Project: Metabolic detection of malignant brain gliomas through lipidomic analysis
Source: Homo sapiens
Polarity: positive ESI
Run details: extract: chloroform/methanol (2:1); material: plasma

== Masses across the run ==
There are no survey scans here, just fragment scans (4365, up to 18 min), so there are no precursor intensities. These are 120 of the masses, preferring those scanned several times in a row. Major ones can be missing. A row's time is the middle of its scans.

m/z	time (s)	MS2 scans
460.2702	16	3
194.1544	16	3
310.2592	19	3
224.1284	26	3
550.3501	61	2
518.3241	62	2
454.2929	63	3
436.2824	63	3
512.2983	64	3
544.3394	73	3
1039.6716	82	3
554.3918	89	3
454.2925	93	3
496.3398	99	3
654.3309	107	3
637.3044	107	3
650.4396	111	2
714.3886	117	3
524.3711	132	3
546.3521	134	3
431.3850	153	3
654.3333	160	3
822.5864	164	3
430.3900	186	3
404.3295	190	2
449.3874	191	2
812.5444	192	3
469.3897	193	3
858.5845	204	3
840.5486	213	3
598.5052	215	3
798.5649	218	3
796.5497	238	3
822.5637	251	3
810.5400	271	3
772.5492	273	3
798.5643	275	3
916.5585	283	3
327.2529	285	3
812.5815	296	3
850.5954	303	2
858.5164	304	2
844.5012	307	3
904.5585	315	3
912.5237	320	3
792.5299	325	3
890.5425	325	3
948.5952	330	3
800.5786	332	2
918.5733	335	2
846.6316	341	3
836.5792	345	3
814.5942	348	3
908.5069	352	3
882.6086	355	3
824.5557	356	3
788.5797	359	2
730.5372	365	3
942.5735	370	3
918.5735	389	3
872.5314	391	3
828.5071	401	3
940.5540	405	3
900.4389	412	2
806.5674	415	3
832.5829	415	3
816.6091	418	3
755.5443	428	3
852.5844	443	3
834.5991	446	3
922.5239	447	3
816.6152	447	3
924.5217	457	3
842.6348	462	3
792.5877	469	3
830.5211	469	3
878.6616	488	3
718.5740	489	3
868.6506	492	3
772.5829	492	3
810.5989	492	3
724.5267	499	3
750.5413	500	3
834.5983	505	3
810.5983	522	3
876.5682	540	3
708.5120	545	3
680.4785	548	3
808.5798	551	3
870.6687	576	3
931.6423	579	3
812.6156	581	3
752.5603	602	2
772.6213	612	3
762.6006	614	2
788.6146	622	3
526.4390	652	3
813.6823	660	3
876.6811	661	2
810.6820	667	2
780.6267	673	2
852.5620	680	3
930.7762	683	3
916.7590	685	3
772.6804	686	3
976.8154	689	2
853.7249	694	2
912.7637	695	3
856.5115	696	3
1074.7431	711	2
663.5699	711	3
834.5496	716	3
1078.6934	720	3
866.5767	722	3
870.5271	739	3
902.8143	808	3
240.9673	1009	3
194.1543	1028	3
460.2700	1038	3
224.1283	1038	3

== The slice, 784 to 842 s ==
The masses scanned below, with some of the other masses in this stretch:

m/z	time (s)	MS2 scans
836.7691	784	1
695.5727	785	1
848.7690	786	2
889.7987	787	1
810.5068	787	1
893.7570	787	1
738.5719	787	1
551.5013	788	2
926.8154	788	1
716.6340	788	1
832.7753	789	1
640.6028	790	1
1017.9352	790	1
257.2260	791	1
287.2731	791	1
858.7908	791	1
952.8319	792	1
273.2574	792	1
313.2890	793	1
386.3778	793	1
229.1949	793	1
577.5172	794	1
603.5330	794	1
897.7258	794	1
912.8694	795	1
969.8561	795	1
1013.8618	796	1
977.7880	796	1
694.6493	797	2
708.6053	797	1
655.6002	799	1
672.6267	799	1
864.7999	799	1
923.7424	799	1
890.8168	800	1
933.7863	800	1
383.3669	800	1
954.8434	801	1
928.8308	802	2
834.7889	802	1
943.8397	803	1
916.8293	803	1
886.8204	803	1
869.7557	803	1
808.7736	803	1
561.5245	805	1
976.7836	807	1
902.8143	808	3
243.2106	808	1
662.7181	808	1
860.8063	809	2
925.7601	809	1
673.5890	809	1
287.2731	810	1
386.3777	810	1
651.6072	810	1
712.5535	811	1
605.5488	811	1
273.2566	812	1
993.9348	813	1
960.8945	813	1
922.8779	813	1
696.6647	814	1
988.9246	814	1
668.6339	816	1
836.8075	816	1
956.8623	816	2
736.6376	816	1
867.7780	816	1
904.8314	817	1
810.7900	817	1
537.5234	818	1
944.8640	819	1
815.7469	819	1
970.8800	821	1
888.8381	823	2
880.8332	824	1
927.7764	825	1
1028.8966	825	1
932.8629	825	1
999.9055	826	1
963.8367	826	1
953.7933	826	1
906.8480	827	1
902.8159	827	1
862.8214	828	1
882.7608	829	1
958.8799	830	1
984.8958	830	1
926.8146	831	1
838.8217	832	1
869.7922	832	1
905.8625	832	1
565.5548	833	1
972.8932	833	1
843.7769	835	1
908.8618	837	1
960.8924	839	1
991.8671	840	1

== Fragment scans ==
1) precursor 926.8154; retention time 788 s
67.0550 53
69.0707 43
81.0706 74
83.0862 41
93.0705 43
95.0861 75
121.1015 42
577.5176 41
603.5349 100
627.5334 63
Level 3: TG 56:5 | C59H104O6 | [M+NH4]+. Only the total of carbons and double bonds is known.
Peak formulas, by exact mass:
  67.0550 C5H7+
  69.0707 C5H9+
  81.0706 C6H9+
  83.0862 C6H11+
  93.0705 C7H9+
  95.0861 C7H11+
  121.1015 C9H13+
  577.5176 C37H69O4+
  603.5349 C39H71O4+
  627.5334 C41H71O4+

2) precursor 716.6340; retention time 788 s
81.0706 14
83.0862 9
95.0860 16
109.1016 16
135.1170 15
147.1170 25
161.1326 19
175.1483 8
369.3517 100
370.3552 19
cholesteryl ester; CE 22:5; C49H78O2; [M+NH4]+. Double-bond position and branching are not determined.
Peak formulas, by exact mass:
  81.0706 C6H9+
  83.0862 C6H11+
  95.0860 C7H11+
  109.1016 C8H13+
  135.1170 C10H15+
  147.1170 C11H15+
  161.1326 C12H17+
  175.1483 C13H19+
  369.3517 C27H45+

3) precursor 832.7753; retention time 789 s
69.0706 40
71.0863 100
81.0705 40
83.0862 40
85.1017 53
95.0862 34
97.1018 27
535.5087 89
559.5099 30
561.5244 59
Ion formula probably C53H102NO5+.
Peak formulas, by exact mass:
  69.0706 C5H9+
  71.0863 C5H11+
  81.0705 C6H9+
  83.0862 C6H11+
  85.1017 C6H13+
  95.0862 C7H11+
  97.1018 C7H13+
  535.5087 C35H67O3+
  559.5099 C37H67O3+
  561.5244 C37H69O3+

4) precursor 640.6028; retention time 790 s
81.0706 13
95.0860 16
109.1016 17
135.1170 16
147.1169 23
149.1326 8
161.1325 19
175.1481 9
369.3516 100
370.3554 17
CE 16:1, C43H74O2, [M+NH4]+; cholesteryl ester by its class-specific fragments. The chain is known only by its carbons and double bonds.
Peak formulas, by exact mass:
  81.0706 C6H9+
  95.0860 C7H11+
  109.1016 C8H13+
  135.1170 C10H15+
  147.1169 C11H15+
  149.1326 C11H17+
  161.1325 C12H17+
  175.1481 C13H19+
  369.3516 C27H45+

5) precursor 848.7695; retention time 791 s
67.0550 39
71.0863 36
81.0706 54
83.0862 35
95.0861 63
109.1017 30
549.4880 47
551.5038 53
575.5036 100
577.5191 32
Lipid: TG 50:2 (C53H98O6, [M+NH4]+).
Peak formulas, by exact mass:
  67.0550 C5H7+
  71.0863 C5H11+
  81.0706 C6H9+
  83.0862 C6H11+
  95.0861 C7H11+
  109.1017 C8H13+
  549.4880 C35H65O4+
  551.5038 C35H67O4+
  575.5036 C37H67O4+
  577.5191 C37H69O4+

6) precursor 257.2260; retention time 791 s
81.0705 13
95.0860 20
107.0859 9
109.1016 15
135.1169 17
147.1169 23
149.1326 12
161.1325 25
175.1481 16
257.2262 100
Ion formula C19H29+; adduct and structure open. Confidence 1.00.
Peak formulas, by exact mass:
  81.0705 C6H9+
  95.0860 C7H11+
  107.0859 C8H11+
  109.1016 C8H13+
  135.1169 C10H15+
  147.1169 C11H15+
  149.1326 C11H17+
  161.1325 C12H17+ (loss of C7H12)
  175.1481 C13H19+ (loss of C6H10)
  257.2262 precursor
Chance of each structure:
  Androstane-3,17-diol, CC12CCC3C(CCC4CC(O)CCC43C)C1CCC2O as [M+H-2H2O]+ 0.17
  CC12CCCC1C1CC=C3CC(O)CCC3(C)C1CC2 as [M+H-H2O]+ 0.09
  CC12CCCC=C1CCC1C2CCC2(C)C(O)CCC12 as [M+H-H2O]+ 0.09
  none of these 0.65

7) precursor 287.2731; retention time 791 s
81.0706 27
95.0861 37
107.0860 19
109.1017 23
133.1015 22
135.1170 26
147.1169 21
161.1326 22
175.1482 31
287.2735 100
Ion formula C21H35+; adduct and structure open. Confidence 0.99.
Peak formulas, by exact mass:
  81.0706 C6H9+
  95.0861 C7H11+
  107.0860 C8H11+
  109.1017 C8H13+
  133.1015 C10H13+
  135.1170 C10H15+
  147.1169 C11H15+
  161.1326 C12H17+
  175.1482 C13H19+
  287.2735 precursor

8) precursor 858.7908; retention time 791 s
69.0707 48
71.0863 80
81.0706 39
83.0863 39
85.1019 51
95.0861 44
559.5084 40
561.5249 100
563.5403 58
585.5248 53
Ion formula probably C55H104NO5+.
Peak formulas, by exact mass:
  69.0707 C5H9+
  71.0863 C5H11+
  81.0706 C6H9+
  83.0863 C6H11+
  85.1019 C6H13+
  95.0861 C7H11+
  559.5084 C37H67O3+
  561.5249 C37H69O3+
  563.5403 C37H71O3+
  585.5248 C39H69O3+

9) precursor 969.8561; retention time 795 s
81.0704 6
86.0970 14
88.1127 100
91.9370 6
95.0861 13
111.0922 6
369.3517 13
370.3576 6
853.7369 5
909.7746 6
Ion formula C61H113N2O6+; adduct and structure open. Another ion of the same compound would help confirm this. Confidence 0.95.
Peak formulas, by exact mass:
  81.0704 C6H9+
  86.0970 C5H12N+
  88.1127 C5H14N+
  95.0861 C7H11+
  111.0922 C6H11N2+

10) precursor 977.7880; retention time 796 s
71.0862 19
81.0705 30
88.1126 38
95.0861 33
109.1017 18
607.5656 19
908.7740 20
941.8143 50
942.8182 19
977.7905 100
Ion formula probably C61H110KO6+. Another ion of the same compound would help confirm this. Confidence 0.86.
Peak formulas, by exact mass:
  71.0862 C5H11+
  81.0705 C6H9+
  95.0861 C7H11+
  109.1017 C8H13+
  607.5656 C39H75O4+
  977.7905 precursor

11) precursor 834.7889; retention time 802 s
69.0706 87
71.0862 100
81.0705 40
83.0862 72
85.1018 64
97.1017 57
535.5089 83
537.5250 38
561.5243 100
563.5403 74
Ion formula probably C53H104NO5+.
Peak formulas, by exact mass:
  69.0706 C5H9+
  71.0862 C5H11+
  81.0705 C6H9+
  83.0862 C6H11+
  85.1018 C6H13+
  97.1017 C7H13+
  535.5089 C35H67O3+
  537.5250 C35H69O3+
  561.5243 C37H69O3+
  563.5403 C37H71O3+

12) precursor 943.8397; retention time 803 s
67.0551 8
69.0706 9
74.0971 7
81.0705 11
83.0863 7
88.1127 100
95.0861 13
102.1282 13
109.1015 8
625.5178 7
Ion formula C59H111N2O6+; adduct and structure open. Another ion of the same compound would help confirm this. Confidence 0.93.
Peak formulas, by exact mass:
  67.0551 C5H7+
  69.0706 C5H9+
  74.0971 C4H12N+
  81.0705 C6H9+
  83.0863 C6H11+
  88.1127 C5H14N+
  95.0861 C7H11+
  102.1282 C6H16N+
  109.1015 C8H13+
  625.5178 C36H69N2O6+

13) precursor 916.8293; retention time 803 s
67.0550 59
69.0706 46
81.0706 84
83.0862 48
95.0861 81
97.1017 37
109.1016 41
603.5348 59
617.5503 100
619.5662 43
Ion formula C58H110NO6+; adduct and structure open. Confidence 1.00. Class: Glycerolipids.
Peak formulas, by exact mass:
  67.0550 C5H7+
  69.0706 C5H9+
  81.0706 C6H9+
  83.0862 C6H11+
  95.0861 C7H11+
  97.1017 C7H13+
  109.1016 C8H13+
  603.5348 C39H71O4+
  617.5503 C40H73O4+
  619.5662 C40H75O4+

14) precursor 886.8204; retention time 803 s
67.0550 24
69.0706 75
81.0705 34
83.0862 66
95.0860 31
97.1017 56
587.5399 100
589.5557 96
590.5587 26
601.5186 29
Ion formula probably C57H108NO5+.
Peak formulas, by exact mass:
  67.0550 C5H7+
  69.0706 C5H9+
  81.0705 C6H9+
  83.0862 C6H11+
  95.0860 C7H11+
  97.1017 C7H13+
  587.5399 C39H71O3+
  589.5557 C39H73O3+
  601.5186 C39H69O4+

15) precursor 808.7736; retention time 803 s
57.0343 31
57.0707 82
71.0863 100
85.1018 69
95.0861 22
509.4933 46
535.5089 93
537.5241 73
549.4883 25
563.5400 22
Ion C51H102NO5+, likely [M+NH4]+ of C51H98O5; structure open. Confidence 0.96.
Peak formulas, by exact mass:
  57.0343 C3H5O+
  57.0707 C4H9+
  71.0863 C5H11+
  85.1018 C6H13+
  95.0861 C7H11+
  509.4933 C33H65O3+
  535.5089 C35H67O3+
  537.5241 C35H69O3+
  563.5400 C37H71O3+

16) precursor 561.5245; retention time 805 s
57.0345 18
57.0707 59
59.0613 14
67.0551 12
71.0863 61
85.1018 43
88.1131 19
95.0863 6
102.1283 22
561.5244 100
Fragments with one fitting formula: 102.1283 C6H16N+, 95.0863 C7H11+, 88.1131 C5H14N+, 85.1018 C6H13+, 71.0863 C5H11+, 67.0551 C5H7+, 59.0613 C2H7N2+, 57.0707 C4H9+, 57.0345 C3H5O+.

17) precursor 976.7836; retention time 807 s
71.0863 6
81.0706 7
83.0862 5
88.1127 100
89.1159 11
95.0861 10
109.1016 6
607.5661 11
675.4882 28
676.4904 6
Fragments with one fitting formula: 109.1016 C8H13+, 95.0861 C7H11+, 88.1127 C5H14N+, 81.0706 C6H9+, 71.0863 C5H11+.

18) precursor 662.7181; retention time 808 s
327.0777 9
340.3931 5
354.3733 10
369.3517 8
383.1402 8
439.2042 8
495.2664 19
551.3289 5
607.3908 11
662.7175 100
Ion C45H92NO+, likely [M+H]+ of C45H91NO; structure open.

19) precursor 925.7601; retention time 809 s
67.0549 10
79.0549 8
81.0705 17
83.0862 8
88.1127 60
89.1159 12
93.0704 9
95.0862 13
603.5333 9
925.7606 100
Ion formula C57H106KO6+; adduct and structure open. Another ion of the same compound would help confirm this. Confidence 0.93.
Peak formulas, by exact mass:
  67.0549 C5H7+
  79.0549 C6H7+
  81.0705 C6H9+
  83.0862 C6H11+
  93.0704 C7H9+
  95.0862 C7H11+
  925.7606 precursor

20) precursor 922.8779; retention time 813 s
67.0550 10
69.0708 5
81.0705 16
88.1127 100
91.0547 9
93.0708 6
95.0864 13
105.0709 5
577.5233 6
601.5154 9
Fragments with one fitting formula: 105.0709 C8H9+, 95.0864 C7H11+, 93.0708 C7H9+, 91.0547 C7H7+, 88.1127 C5H14N+, 81.0705 C6H9+, 67.0550 C5H7+.

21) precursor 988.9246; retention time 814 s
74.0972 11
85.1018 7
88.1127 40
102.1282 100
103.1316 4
Fragments with one fitting formula: 102.1282 C6H16N+, 88.1127 C5H14N+, 85.1018 C6H13+, 74.0972 C4H12N+.

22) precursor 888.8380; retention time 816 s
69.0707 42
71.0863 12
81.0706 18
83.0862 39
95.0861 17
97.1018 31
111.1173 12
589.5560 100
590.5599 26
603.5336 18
Ion formula probably C57H110NO5+.
Peak formulas, by exact mass:
  69.0707 C5H9+
  71.0863 C5H11+
  81.0706 C6H9+
  83.0862 C6H11+
  95.0861 C7H11+
  97.1018 C7H13+
  111.1173 C8H15+
  589.5560 C39H73O3+
  603.5336 C39H71O4+

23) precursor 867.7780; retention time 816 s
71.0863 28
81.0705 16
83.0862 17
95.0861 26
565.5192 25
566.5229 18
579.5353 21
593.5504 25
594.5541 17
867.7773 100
Ion formula probably C55H104NaO5+.
Peak formulas, by exact mass:
  71.0863 C5H11+
  81.0705 C6H9+
  83.0862 C6H11+
  95.0861 C7H11+
  867.7773 precursor

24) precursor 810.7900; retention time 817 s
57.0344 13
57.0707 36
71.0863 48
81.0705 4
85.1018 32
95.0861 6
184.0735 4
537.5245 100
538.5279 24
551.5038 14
Level 3: C51H100O5 | [M+NH4]+ | TG O-48:0 or isomer. Sum composition; the individual chains are not resolved.
Peak formulas, by exact mass:
  71.0863 C5H11+
  85.1018 C6H13+
  95.0861 C7H11+
  537.5245 C35H69O3+

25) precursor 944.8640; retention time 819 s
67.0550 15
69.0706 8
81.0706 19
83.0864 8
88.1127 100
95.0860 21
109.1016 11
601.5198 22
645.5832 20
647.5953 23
Ion formula C60H114NO6+; adduct and structure open. Confidence 0.99.
Peak formulas, by exact mass:
  67.0550 C5H7+
  69.0706 C5H9+
  81.0706 C6H9+
  83.0864 C6H11+
  95.0860 C7H11+
  109.1016 C8H13+
  601.5198 C39H69O4+
  645.5832 C42H77O4+
  647.5953 C42H79O4+

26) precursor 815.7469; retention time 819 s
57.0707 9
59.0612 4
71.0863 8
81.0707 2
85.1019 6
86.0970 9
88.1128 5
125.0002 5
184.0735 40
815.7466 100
Comes out with scan 24, and together they fit one molecule, C51H100O5, as [M+NH4]+ there and [M+Na]+ here. Without that clue: Fragments with one fitting formula: 88.1128 C5H14N+, 86.0970 C5H12N+, 85.1019 C6H13+, 81.0707 C6H9+, 71.0863 C5H11+, 59.0612 C2H7N2+, 57.0707 C4H9+.

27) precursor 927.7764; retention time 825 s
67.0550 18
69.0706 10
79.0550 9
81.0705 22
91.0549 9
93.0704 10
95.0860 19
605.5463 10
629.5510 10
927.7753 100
Ion formula probably C57H108KO6+.
Peak formulas, by exact mass:
  67.0550 C5H7+
  69.0706 C5H9+
  79.0550 C6H7+
  81.0705 C6H9+
  91.0549 C7H7+
  93.0704 C7H9+
  95.0860 C7H11+
  605.5463 C41H74K+
  629.5510 C41H73O4+
  927.7753 precursor

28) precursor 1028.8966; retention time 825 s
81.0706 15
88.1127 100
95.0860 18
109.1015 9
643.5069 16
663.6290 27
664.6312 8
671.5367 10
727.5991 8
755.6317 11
Ion formula probably C63H123KNO6+. Another ion of the same compound would help confirm this. Confidence 0.59.
Peak formulas, by exact mass:
  81.0706 C6H9+
  88.1127 C5H14N+
  95.0860 C7H11+
  109.1015 C8H13+
  643.5069 C39H72KO4+
  663.6290 C43H83O4+
  671.5367 C41H76KO4+
  727.5991 C45H84KO4+
  755.6317 C47H88KO4+

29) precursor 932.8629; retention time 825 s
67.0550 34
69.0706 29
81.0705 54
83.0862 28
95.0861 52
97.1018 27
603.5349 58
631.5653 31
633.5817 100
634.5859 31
triacylglycerol; TG 56:2; C59H110O6; [M+NH4]+.
Peak formulas, by exact mass:
  67.0550 C5H7+
  69.0706 C5H9+
  81.0705 C6H9+
  83.0862 C6H11+
  95.0861 C7H11+
  97.1018 C7H13+
  603.5349 C39H71O4+
  631.5653 C41H75O4+
  633.5817 C41H77O4+

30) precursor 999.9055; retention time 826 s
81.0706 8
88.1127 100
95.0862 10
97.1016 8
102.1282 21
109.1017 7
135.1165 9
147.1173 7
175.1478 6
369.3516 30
Ion formula probably C63H119N2O6+. Another ion of the same compound would help confirm this. Confidence 0.85.
Peak formulas, by exact mass:
  81.0706 C6H9+
  88.1127 C5H14N+
  95.0862 C7H11+
  97.1016 C7H13+
  102.1282 C6H16N+
  109.1017 C8H13+
  135.1165 C10H15+
  147.1173 C11H15+
  175.1478 C13H19+

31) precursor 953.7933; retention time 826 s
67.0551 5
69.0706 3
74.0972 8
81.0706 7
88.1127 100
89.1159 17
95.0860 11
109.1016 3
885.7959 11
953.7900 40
Appears at about the same time as scan 29, and together they fit one molecule, C59H110O6, as [M+NH4]+ there and [M+K]+ here. So this ion is probably C59H110KO6+.

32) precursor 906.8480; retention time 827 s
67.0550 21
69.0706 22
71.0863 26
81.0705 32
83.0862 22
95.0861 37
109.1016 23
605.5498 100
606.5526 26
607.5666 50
Level 3: TG 54:1 | C57H108O6 | [M+NH4]+.
Peak formulas, by exact mass:
  67.0550 C5H7+
  69.0706 C5H9+
  71.0863 C5H11+
  81.0705 C6H9+
  83.0862 C6H11+
  95.0861 C7H11+
  109.1016 C8H13+
  605.5498 C39H73O4+
  607.5666 C39H75O4+

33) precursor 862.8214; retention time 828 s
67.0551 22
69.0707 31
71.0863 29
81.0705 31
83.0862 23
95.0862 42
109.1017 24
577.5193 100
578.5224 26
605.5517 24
Ion formula probably C55H108NO5+.
Peak formulas, by exact mass:
  67.0551 C5H7+
  69.0707 C5H9+
  71.0863 C5H11+
  81.0705 C6H9+
  83.0862 C6H11+
  95.0862 C7H11+
  109.1017 C8H13+
  577.5193 C37H69O4+
  605.5517 C39H73O4+

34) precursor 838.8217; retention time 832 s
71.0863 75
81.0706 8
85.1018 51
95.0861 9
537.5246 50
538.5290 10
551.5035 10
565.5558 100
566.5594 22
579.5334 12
Ion C53H108NO5+, likely [M+NH4]+ of C53H104O5; structure open. Confidence 0.97.
Peak formulas, by exact mass:
  71.0863 C5H11+
  81.0706 C6H9+
  85.1018 C6H13+
  95.0861 C7H11+
  537.5246 C35H69O3+
  565.5558 C37H73O3+

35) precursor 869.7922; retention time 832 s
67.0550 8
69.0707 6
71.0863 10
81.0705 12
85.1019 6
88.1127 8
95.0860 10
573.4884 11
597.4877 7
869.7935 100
Ion formula probably C55H106NaO5+.
Peak formulas, by exact mass:
  67.0550 C5H7+
  69.0707 C5H9+
  71.0863 C5H11+
  81.0705 C6H9+
  85.1019 C6H13+
  95.0860 C7H11+
  573.4884 C35H66NaO4+
  869.7935 precursor

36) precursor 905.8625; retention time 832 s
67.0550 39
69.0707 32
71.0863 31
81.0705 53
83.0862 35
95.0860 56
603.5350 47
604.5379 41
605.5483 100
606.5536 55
Ion formula C57H113N2O5+; adduct and structure open. Another ion of the same compound would help confirm this. Confidence 0.97.
Peak formulas, by exact mass:
  67.0550 C5H7+
  69.0707 C5H9+
  71.0863 C5H11+
  81.0705 C6H9+
  83.0862 C6H11+
  95.0860 C7H11+
  605.5483 C39H73O4+

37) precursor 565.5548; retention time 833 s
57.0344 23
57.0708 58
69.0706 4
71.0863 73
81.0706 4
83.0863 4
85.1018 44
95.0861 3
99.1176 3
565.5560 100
Candidate ion formulas, none certain: C37H73O3+ 0.81. The first would be C37H72O3 as [M+H]+. Under C37H73O3+: assigned ions: 99.1176 C7H15+, 95.0861 C7H11+, 85.1018 C6H13+, 83.0863 C6H11+, 81.0706 C6H9+, 71.0863 C5H11+, 69.0706 C5H9+, 57.0708 C4H9+, 57.0344 C3H5O+.

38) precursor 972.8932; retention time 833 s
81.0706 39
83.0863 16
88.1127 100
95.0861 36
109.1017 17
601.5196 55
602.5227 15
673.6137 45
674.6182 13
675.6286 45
Ion formula C62H118NO6+; adduct and structure open. Confidence 0.98.
Peak formulas, by exact mass:
  81.0706 C6H9+
  83.0863 C6H11+
  95.0861 C7H11+
  109.1017 C8H13+
  601.5196 C39H69O4+
  673.6137 C44H81O4+
  675.6286 C44H83O4+

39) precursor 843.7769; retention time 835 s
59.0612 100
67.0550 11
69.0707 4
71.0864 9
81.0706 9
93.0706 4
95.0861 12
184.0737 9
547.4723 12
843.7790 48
Comes out with scan 34, and the two masses fit one molecule, C53H104O5, as [M+NH4]+ there and [M+Na]+ here. So this ion is probably C53H104NaO5+.

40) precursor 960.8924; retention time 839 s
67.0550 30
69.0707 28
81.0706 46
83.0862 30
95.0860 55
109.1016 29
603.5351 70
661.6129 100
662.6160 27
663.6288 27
Level 3: TG 58:2 | C61H114O6 | [M+NH4]+.
Peak formulas, by exact mass:
  67.0550 C5H7+
  69.0707 C5H9+
  81.0706 C6H9+
  83.0862 C6H11+
  95.0860 C7H11+
  109.1016 C8H13+
  603.5351 C39H71O4+
  661.6129 C43H81O4+
  663.6288 C43H83O4+

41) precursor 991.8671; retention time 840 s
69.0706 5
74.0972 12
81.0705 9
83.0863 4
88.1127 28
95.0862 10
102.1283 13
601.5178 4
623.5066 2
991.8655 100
Ion formula probably C63H116NaO6+.

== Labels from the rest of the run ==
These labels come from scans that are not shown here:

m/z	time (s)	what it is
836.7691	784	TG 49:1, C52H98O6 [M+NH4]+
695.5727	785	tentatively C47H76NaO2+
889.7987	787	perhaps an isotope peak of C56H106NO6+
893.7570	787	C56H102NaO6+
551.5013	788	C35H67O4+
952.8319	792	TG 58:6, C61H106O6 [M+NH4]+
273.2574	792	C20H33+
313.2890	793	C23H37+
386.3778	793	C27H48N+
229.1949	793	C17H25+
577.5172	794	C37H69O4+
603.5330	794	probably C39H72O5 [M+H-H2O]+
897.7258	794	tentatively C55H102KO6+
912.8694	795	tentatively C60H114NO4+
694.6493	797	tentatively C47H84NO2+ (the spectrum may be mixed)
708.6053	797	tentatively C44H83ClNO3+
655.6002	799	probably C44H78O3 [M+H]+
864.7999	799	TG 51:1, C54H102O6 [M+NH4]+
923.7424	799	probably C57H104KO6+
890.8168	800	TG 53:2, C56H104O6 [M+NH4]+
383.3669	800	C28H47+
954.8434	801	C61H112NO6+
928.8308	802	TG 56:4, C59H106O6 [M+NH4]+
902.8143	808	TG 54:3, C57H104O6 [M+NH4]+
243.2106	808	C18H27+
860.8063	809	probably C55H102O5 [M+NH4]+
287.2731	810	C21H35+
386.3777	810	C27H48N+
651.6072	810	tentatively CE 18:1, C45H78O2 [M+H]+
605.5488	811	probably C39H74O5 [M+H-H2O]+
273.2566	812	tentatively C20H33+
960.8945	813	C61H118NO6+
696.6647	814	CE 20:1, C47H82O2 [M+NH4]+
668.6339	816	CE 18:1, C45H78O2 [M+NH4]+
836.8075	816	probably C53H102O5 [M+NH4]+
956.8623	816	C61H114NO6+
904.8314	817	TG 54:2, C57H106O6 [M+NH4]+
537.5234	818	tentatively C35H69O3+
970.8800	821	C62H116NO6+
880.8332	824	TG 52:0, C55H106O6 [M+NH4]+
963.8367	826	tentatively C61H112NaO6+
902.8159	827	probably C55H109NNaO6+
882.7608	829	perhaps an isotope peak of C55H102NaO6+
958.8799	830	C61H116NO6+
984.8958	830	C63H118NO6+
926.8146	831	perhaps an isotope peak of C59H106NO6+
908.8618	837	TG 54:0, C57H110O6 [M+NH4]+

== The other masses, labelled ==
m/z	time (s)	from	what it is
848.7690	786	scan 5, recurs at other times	TG 50:2, C53H98O6 [M+NH4]+ (perhaps background, or a peak's tail)
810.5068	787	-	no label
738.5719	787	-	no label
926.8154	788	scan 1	TG 56:5, C59H104O6 [M+NH4]+
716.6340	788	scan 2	CE 22:5, C49H78O2 [M+NH4]+
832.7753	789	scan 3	tentatively C53H102NO5+
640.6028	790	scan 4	CE 16:1, C43H74O2 [M+NH4]+
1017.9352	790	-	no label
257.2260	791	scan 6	C19H29+
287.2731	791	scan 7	C21H35+
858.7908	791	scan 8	tentatively C55H104NO5+
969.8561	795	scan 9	probably C61H113N2O6+
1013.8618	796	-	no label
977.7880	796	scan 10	tentatively C61H110KO6+
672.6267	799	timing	probably [M+NH4]+ of the molecule that gives 655.6002 (C44H78O3)
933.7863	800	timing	probably [M+Na]+ of the molecule that gives 928.8308 (TG 56:4)
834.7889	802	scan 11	tentatively C53H104NO5+
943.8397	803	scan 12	probably C59H111N2O6+
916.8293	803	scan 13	C58H110NO6+
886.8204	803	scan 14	tentatively C57H108NO5+
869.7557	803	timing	probably [M+Na]+ of the molecule that gives 864.7999 (TG 51:1)
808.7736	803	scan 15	probably C51H98O5 [M+NH4]+
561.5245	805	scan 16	no label
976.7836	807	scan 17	no label
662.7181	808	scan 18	probably C45H91NO [M+H]+
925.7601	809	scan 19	probably C57H106KO6+
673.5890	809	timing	probably [M+Na]+ of the molecule that gives 651.6072 (tentatively CE 18:1)
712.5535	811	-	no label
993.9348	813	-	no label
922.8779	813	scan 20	no label
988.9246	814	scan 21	no label
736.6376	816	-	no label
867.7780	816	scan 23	tentatively C55H104NaO5+
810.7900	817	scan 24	tentatively TG O-48:0 or an isomer, C51H100O5 [M+NH4]+
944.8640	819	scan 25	C60H114NO6+
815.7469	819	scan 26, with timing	probably [M+Na]+ of the molecule that gives 810.7900 (tentatively TG O-48:0 or an isomer)
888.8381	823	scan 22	tentatively C57H110NO5+
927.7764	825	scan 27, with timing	probably [M+K]+ of the molecule that gives 906.8480 (TG 54:1)
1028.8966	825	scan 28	tentatively C63H123KNO6+
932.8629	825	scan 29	TG 56:2, C59H110O6 [M+NH4]+
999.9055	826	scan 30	tentatively C63H119N2O6+
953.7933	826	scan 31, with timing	probably [M+K]+ of the molecule that gives 932.8629 (TG 56:2)
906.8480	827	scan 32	TG 54:1, C57H108O6 [M+NH4]+
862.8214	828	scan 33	tentatively C55H108NO5+
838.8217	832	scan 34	probably C53H104O5 [M+NH4]+
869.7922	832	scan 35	tentatively C55H106NaO5+
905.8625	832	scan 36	probably C57H113N2O5+
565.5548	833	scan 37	no label
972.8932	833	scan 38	C62H118NO6+
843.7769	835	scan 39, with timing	probably [M+Na]+ of the molecule that gives 838.8217 (C53H104O5)
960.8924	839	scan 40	TG 58:2, C61H114O6 [M+NH4]+
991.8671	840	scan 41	tentatively C63H116NaO6+

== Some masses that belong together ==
- At 799 s, 2 masses probably come from one molecule, C44H78O3: 655.6002 [M+H]+ and 672.6267 [M+NH4]+.
- At 799 s, 2 masses probably come from one molecule, TG 51:1 (C54H102O6): 864.7999 [M+NH4]+ and 869.7557 [M+Na]+.
- At 802 s, 2 masses probably come from one molecule, TG 56:4 (C59H106O6): 928.8308 [M+NH4]+ and 933.7863 [M+Na]+.
- At 810 s, 2 masses probably come from one molecule, tentatively CE 18:1 (C45H78O2): 651.6072 [M+H]+ and 673.5890 [M+Na]+.
- At 817 s, 2 masses probably come from one molecule, tentatively TG O-48:0 or an isomer (C51H100O5): 810.7900 [M+NH4]+ and 815.7469 [M+Na]+.
- At 825 s, 2 masses probably come from one molecule, TG 56:2 (C59H110O6): 932.8629 [M+NH4]+ and 953.7933 [M+K]+.
- At 827 s, 2 masses probably come from one molecule, TG 54:1 (C57H108O6): 906.8480 [M+NH4]+ and 927.7764 [M+K]+.
- At 832 s, 2 masses probably come from one molecule, C53H104O5: 838.8217 [M+NH4]+ and 843.7769 [M+Na]+.